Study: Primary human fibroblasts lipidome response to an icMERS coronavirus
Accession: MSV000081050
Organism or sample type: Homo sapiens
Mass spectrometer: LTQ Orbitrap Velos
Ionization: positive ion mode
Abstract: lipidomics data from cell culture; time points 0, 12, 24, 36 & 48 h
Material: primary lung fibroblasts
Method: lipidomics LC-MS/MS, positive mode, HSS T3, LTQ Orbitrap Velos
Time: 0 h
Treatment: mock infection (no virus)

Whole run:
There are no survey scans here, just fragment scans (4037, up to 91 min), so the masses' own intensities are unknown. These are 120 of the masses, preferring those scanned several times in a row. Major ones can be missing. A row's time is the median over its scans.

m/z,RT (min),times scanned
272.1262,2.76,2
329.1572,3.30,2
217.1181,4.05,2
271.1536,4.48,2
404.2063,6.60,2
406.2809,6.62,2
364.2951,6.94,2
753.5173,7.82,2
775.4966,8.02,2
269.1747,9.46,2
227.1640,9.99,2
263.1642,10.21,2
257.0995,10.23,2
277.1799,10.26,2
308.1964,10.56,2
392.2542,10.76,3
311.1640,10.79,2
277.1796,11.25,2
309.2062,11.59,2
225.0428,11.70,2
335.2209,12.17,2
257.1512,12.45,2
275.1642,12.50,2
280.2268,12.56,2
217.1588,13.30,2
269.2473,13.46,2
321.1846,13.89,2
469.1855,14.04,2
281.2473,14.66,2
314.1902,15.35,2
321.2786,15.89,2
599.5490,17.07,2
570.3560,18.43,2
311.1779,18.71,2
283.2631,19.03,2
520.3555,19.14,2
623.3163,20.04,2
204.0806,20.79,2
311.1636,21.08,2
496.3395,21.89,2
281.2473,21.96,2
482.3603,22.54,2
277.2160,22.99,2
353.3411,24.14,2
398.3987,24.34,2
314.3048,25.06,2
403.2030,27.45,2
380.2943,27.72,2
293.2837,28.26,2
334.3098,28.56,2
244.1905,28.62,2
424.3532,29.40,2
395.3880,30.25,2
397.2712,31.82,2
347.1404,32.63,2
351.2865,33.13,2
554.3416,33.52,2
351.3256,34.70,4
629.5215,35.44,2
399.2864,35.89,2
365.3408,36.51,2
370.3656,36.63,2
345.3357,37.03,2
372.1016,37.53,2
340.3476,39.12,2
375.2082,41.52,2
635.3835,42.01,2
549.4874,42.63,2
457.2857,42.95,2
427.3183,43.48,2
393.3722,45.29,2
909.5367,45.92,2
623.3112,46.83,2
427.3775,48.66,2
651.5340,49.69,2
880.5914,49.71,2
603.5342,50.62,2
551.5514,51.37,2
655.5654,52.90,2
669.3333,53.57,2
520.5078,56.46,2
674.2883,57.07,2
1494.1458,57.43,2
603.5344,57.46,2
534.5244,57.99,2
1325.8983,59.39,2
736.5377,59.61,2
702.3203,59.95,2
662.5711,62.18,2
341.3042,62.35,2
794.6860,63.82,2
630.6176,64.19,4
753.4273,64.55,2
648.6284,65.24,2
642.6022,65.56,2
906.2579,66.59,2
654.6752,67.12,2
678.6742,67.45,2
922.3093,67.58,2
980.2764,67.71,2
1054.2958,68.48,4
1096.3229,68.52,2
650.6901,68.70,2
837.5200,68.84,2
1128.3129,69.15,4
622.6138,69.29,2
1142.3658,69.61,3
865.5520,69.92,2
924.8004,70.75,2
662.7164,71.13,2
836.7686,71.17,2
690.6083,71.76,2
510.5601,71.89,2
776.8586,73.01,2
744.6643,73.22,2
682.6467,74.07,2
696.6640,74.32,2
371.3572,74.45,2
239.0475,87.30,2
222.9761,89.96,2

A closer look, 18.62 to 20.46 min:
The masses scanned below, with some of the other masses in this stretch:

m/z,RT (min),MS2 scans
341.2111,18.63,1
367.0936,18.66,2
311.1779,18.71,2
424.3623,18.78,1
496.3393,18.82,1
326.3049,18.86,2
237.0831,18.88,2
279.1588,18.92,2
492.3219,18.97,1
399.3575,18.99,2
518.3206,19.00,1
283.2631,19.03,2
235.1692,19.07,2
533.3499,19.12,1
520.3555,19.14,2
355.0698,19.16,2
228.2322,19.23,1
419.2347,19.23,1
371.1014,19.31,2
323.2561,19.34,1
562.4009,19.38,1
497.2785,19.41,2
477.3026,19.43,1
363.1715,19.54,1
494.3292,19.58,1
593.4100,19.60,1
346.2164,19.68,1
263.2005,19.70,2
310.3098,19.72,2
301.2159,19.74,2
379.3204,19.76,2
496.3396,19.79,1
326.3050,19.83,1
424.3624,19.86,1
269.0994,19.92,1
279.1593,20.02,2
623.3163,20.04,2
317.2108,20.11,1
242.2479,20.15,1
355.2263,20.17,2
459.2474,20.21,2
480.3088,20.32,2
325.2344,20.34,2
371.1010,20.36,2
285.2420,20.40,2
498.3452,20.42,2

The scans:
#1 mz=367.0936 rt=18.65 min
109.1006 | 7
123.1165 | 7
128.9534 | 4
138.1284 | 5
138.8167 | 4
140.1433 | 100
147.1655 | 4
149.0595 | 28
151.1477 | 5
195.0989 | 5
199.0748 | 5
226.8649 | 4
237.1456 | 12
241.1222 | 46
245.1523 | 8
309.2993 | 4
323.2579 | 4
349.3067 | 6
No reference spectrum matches. No confident formula. By mass alone: 151.1477 C11H19+, 140.1433 C9H18N+, 123.1165 C9H15+, 109.1006 C8H13+.

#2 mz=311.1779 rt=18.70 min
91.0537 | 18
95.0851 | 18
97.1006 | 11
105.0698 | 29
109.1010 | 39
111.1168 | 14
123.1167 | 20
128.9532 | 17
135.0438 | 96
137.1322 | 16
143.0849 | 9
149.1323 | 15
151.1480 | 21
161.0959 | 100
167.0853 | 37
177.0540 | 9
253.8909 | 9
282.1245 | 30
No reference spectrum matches. No confident formula. By mass alone: 151.1480 C11H19+, 123.1167 C9H15+, 109.1010 C8H13+, 105.0698 C8H9+, 95.0851 C7H11+.

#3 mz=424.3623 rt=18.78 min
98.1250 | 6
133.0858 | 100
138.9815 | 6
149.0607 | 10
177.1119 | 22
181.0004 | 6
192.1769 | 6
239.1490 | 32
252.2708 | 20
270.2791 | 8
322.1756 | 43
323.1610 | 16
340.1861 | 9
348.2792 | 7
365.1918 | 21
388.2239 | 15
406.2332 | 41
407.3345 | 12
[M+NH4]+ of C22H46O6; probably Laureth-5, CCCCCCCCCCCCOCCOCCOCCOCCOCCO or a near isomer.

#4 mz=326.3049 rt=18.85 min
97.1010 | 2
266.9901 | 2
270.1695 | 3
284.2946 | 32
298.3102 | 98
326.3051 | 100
The ion is C20H40NO2+. Confidence 1.00.

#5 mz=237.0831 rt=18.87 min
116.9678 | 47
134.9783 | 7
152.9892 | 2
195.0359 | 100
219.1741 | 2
Likely inorganic or metal-containing ion. Confidence 0.93.

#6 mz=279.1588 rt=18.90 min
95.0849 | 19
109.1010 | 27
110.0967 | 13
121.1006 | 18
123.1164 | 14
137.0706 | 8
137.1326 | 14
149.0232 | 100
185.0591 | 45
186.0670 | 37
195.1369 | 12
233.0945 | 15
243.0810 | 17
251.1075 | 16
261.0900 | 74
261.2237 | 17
Assigned product ions: 149.0232 C8H5O3+, 121.1006 C9H13+, 109.1010 C8H13+, 95.0849 C7H11+. Best ion formula, uncertain: C16H23O4+.

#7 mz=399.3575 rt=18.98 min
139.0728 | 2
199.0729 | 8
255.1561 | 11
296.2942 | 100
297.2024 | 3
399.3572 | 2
[M+H]+ of C23H46N2O3; a weak lead is pendecamaine, CCCCCCCCCCCCCCCC(=O)NCCC[N+](C)(C)CC(=O)[O-] or something close to it. Confidence 0.52.
Structure candidates for C23H46N2O3 [M+H]+, most likely first:
  pendecamaine, CCCCCCCCCCCCCCCC(=O)NCCC[N+](C)(C)CC(=O)[O-], p=0.48
  not listed, p=0.52

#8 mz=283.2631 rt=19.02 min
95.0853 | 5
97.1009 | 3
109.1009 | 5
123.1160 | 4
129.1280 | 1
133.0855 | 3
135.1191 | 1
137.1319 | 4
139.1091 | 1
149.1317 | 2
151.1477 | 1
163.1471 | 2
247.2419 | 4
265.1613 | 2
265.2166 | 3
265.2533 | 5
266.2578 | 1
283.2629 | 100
Ion C18H35O2+, likely [M+H]+ of C18H34O2; structure open. Confidence 0.85.

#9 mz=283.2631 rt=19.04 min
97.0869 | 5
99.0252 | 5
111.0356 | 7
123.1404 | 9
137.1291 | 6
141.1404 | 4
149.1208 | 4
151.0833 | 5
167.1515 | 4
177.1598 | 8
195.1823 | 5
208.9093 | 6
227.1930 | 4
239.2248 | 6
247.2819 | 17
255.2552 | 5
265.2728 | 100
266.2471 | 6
Best ion formula, uncertain: C18H35O2+. Some main peaks are unassigned, so the spectrum may be mixed.

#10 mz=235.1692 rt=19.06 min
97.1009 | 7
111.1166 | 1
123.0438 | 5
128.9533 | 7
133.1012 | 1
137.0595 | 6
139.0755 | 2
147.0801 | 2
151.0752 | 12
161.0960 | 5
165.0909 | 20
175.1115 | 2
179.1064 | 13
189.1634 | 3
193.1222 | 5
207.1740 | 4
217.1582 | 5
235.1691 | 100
Fragment formulas: 179.1064 C11H15O2+, 165.0909 C10H13O2+, 151.0752 C9H11O2+, 97.1009 C7H13+. The ion is C15H23O2+. Confidence 1.00.

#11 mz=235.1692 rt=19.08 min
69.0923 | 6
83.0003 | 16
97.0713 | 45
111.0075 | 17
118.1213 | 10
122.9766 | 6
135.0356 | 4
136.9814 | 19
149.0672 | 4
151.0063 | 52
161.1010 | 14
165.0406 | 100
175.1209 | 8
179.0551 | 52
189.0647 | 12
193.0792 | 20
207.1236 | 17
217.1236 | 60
The ion is C15H23O2+. A better scan would help confirm this. Some main peaks are unassigned, so the spectrum may be mixed.

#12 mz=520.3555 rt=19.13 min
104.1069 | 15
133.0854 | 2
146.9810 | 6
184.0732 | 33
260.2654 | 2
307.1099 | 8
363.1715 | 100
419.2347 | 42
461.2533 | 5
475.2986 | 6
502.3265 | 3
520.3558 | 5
Fragment formulas: 419.2347 C24H36O4P+, 363.1715 C20H28O4P+, 307.1099 C16H20O4P+, 184.0732 C5H15NO4P+. Best ion formula, uncertain: C30H51NO4P+. Confidence 0.75.

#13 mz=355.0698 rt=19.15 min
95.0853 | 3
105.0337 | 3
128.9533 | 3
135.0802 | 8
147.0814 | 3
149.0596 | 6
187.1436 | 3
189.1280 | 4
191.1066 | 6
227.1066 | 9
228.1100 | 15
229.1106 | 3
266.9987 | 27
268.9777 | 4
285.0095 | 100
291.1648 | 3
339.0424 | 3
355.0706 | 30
Likely siloxane background ion. Confidence 0.95.

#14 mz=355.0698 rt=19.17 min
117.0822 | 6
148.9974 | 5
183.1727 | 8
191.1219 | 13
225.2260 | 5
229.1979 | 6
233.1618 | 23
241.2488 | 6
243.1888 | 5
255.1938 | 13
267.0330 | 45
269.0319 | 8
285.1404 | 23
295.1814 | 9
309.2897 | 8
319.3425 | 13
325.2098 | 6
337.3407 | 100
Likely siloxane background ion. A better scan would help confirm this. Confidence 0.93.

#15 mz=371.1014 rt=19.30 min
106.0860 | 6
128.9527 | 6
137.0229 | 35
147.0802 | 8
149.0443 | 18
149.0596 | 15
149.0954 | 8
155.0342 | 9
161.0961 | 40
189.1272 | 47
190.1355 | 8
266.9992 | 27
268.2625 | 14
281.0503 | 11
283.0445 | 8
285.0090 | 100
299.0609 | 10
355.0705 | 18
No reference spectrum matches. No confident formula. By mass alone: 155.0342 C7H7O4+, 106.0860 C4H12NO2+.

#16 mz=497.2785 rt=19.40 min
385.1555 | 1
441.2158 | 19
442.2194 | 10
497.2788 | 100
[M+H]+ of C24H40N4O5S; best candidate, uncertain: Cc1c(C)c(S(=O)(=O)NC(N)=NCCCC(N)C(=O)OC(C)(C)C)c(C)c2c1OC(C)(C)CC2. A better scan would help confirm this. Confidence 0.50.
Structure candidates for C24H40N4O5S [M+H]+, most likely first:
  Cc1c(C)c(S(=O)(=O)NC(N)=NCCCC(N)C(=O)OC(C)(C)C)c(C)c2c1OC(C)(C)CC2, p=0.50
  Cc1c(C)c(S(=O)(=O)NC(N)=NCCCCNC(=O)OC(C)(C)C)c(C)c2c1OC(C)(C)CC2, p=0.04
  not listed, p=0.46

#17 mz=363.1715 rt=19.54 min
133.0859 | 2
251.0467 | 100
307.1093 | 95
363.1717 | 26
Assigned product ions: 307.1093 C16H20O4P+, 251.0467 C12H12O4P+. Ion C20H28O4P+, likely [M+H]+ of C20H27O4P; structure open. Confidence 0.72. Likely class: Organic phosphoric acids and derivatives.
Structure candidates for C20H27O4P [M+H]+, most likely first:
  bis(4-tert-butylphenyl) hydrogen phosphate, CC(C)(C)c1ccc(OP(=O)(O)Oc2ccc(C(C)(C)C)cc2)cc1, p=0.28
  bis(2-tert-butylphenyl) hydrogen phosphate, CC(C)(C)c1ccccc1OP(=O)(O)Oc1ccccc1C(C)(C)C, p=0.08
  not listed, p=0.64

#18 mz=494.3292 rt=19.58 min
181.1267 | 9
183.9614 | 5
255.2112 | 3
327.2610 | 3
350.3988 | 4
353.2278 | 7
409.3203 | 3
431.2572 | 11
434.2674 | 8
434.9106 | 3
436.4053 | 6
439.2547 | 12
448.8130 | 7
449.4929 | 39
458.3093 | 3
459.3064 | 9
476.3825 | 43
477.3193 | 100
Best ion formula, uncertain: C28H48NO4S+. Some main peaks are unassigned, so the spectrum may be mixed.

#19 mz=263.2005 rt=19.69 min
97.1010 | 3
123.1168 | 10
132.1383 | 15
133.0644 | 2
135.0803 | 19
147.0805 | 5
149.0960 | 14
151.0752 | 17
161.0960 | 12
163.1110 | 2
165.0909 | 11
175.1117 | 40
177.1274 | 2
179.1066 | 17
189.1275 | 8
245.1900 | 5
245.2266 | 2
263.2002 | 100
The ion is C17H27O2+. Confidence 0.99.

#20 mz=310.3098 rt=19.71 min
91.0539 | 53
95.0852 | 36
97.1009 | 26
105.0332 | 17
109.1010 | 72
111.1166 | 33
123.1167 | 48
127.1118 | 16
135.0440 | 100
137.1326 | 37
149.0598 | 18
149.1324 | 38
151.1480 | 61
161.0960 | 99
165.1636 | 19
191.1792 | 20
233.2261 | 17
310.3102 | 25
Best ion formula, uncertain: C20H40NO+. Confidence 0.76.

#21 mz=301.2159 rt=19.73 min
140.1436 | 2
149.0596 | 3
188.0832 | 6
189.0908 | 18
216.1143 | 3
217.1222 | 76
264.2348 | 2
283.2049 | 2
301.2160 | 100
The ion is C20H29O2+. Confidence 1.00.

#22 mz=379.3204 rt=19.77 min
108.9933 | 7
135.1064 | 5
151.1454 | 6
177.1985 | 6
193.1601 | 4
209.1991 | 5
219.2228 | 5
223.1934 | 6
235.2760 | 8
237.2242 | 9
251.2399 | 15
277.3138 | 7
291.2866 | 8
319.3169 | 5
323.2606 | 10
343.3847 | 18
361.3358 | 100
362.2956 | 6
The ion is C24H43O3+. A better scan would help confirm this. Some main peaks are unassigned, so the spectrum may be mixed.

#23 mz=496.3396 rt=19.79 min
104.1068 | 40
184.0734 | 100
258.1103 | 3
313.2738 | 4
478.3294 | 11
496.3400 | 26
Fragment formulas: 478.3294 C24H49NO6P+, 184.0734 C5H15NO4P+, 104.1068 C5H14NO+. lysophosphatidylcholine; LPC 16:0; C24H50NO7P; [M+H]+.

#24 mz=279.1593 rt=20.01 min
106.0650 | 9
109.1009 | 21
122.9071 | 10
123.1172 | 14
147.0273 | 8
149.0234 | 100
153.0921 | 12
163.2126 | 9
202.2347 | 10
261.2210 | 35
Ion C16H23O4+, likely [M+H]+ of C16H22O4; structure open. Confidence 0.92. Likely class: Benzene and substituted derivatives. A better scan would help confirm this.
Structure candidates for C16H22O4 [M+H]+, most likely first:
  Dibutyl phthalate, CCCCOC(=O)c1ccccc1C(=O)OCCCC, p=0.31
  Octyl hydrogen phthalate, CCCCCCCCOC(=O)c1ccccc1C(=O)O, p=0.03
  Diisobutyl phthalate, CC(C)COC(=O)c1ccccc1C(=O)OCC(C)C, p=0.03
  not listed, p=0.63

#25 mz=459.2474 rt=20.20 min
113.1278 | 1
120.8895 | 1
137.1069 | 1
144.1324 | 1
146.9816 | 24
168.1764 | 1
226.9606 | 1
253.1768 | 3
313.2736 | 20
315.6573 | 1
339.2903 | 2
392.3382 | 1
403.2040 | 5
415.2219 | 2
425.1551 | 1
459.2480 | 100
Assigned product ions: 313.2736 C19H37O3+, 146.9816 C2H5NaO4P+. Ion C21H41NaO7P+, likely [M+Na]+ of C21H41O7P; structure open. Confidence 0.75. Likely class: Glycerophospholipids.
Structure candidates for C21H41O7P [M+Na]+, most likely first:
  C=COP(=O)(O)OCC(O)COC(=O)CCCCCCCCCCCCCCC, p=0.25
  CCCCCCCCCCCCCCCC(=O)OCC(O)COP1(=O)OCCO1 (in silico), p=0.10
  not listed, p=0.65

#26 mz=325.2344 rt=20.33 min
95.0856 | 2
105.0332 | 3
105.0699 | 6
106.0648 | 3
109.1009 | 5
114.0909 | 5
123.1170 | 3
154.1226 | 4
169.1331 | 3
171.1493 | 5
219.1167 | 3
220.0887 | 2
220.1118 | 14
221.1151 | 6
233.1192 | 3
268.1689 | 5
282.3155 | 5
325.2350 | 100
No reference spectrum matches. No confident formula. By mass alone: 123.1170 C9H15+, 109.1009 C8H13+, 106.0648 C7H8N+, 105.0699 C8H9+, 95.0856 C7H11+.

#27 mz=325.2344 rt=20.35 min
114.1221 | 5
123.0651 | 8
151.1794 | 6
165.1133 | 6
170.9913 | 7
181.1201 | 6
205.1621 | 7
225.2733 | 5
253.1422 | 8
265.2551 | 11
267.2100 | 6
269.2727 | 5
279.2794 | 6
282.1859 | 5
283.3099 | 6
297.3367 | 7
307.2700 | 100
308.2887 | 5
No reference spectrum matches. No confident formula. By mass alone: 165.1133 C8H13N4+, 123.0651 C4H11O4+.

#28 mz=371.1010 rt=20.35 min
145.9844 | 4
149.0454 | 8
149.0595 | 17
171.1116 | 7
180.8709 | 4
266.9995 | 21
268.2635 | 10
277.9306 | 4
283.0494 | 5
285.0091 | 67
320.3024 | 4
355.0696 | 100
Likely siloxane background ion. Confidence 0.95.

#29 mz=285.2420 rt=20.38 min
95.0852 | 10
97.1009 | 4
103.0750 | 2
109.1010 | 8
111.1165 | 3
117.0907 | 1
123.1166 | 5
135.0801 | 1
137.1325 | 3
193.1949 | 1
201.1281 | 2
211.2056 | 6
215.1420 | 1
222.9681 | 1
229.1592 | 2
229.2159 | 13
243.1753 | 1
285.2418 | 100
Fragment formulas: 229.2159 C14H29O2+, 109.1010 C8H13+, 95.0852 C7H11+. Tentatively the lipid MG 14:0 (C17H34O4, [M+H-H2O]+). Confidence 0.59.

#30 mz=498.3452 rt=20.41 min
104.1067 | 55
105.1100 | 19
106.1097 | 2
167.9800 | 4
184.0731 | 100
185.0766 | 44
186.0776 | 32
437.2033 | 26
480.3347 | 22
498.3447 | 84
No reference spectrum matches. No confident formula. Precursor loses H2O to 480.3347. By mass alone: 104.1067 C5H14NO+. Possible markers: 104.1067 (choline).

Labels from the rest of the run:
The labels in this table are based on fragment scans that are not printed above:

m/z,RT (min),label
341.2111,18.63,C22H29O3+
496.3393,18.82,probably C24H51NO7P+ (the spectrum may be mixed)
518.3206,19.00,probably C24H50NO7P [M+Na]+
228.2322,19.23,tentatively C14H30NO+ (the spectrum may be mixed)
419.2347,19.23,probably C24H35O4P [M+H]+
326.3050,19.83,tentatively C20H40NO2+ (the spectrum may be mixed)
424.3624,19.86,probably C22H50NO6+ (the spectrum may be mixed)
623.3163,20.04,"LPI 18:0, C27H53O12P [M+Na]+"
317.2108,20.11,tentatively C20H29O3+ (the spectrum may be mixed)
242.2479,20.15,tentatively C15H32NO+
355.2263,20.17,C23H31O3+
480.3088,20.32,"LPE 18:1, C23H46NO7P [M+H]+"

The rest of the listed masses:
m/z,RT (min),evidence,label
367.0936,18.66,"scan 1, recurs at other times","not assigned (perhaps background, or a peak's tail)"
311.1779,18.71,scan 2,not assigned
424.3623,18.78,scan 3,"likely Laureth-5 or an isomer, C22H46O6 [M+NH4]+, usually a lab contaminant"
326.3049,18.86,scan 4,C20H40NO2+
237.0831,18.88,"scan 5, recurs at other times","probably an inorganic or metal-containing ion (perhaps background, or a peak's tail)"
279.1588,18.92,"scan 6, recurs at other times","tentatively C16H23O4+ (perhaps background, or a peak's tail)"
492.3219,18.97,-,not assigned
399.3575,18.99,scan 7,"tentatively pendecamaine or an isomer, C23H46N2O3 [M+H]+, usually a lab contaminant"
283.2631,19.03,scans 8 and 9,probably C18H34O2 [M+H]+
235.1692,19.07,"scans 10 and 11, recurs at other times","C15H23O2+ (perhaps background, or a peak's tail)"
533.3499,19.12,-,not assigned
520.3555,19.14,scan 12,tentatively C30H51NO4P+
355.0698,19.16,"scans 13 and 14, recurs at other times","probably a siloxane background ion (perhaps background, or a peak's tail)"
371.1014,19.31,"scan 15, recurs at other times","not assigned (perhaps background, or a peak's tail)"
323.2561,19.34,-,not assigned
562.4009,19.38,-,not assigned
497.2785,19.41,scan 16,"tentatively Cc1c(C)c(S(=O)(=O)NC(N)=NCCCC(N)C(=O)OC(C)(C)C)c(C)c2c1OC(C)(C)CC2, C24H40N4O5S [M+H]+"
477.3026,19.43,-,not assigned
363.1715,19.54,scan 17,probably C20H27O4P [M+H]+
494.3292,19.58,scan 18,tentatively C28H48NO4S+ (the spectrum may be mixed)
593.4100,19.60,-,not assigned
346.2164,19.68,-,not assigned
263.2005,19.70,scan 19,C17H27O2+
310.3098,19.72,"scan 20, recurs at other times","tentatively C20H40NO+ (perhaps background, or a peak's tail)"
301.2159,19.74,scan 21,C20H29O2+
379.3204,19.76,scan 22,probably C24H43O3+ (the spectrum may be mixed)
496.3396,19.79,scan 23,"LPC 16:0, C24H50NO7P [M+H]+"
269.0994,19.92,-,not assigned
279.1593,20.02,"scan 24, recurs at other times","probably C16H22O4 [M+H]+ (perhaps background, or a peak's tail)"
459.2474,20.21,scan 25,probably C21H41O7P [M+Na]+
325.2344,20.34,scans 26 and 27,not assigned
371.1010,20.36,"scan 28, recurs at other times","probably a siloxane background ion (perhaps background, or a peak's tail)"
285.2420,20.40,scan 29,"tentatively MG 14:0, C17H34O4 [M+H-H2O]+"
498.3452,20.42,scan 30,not assigned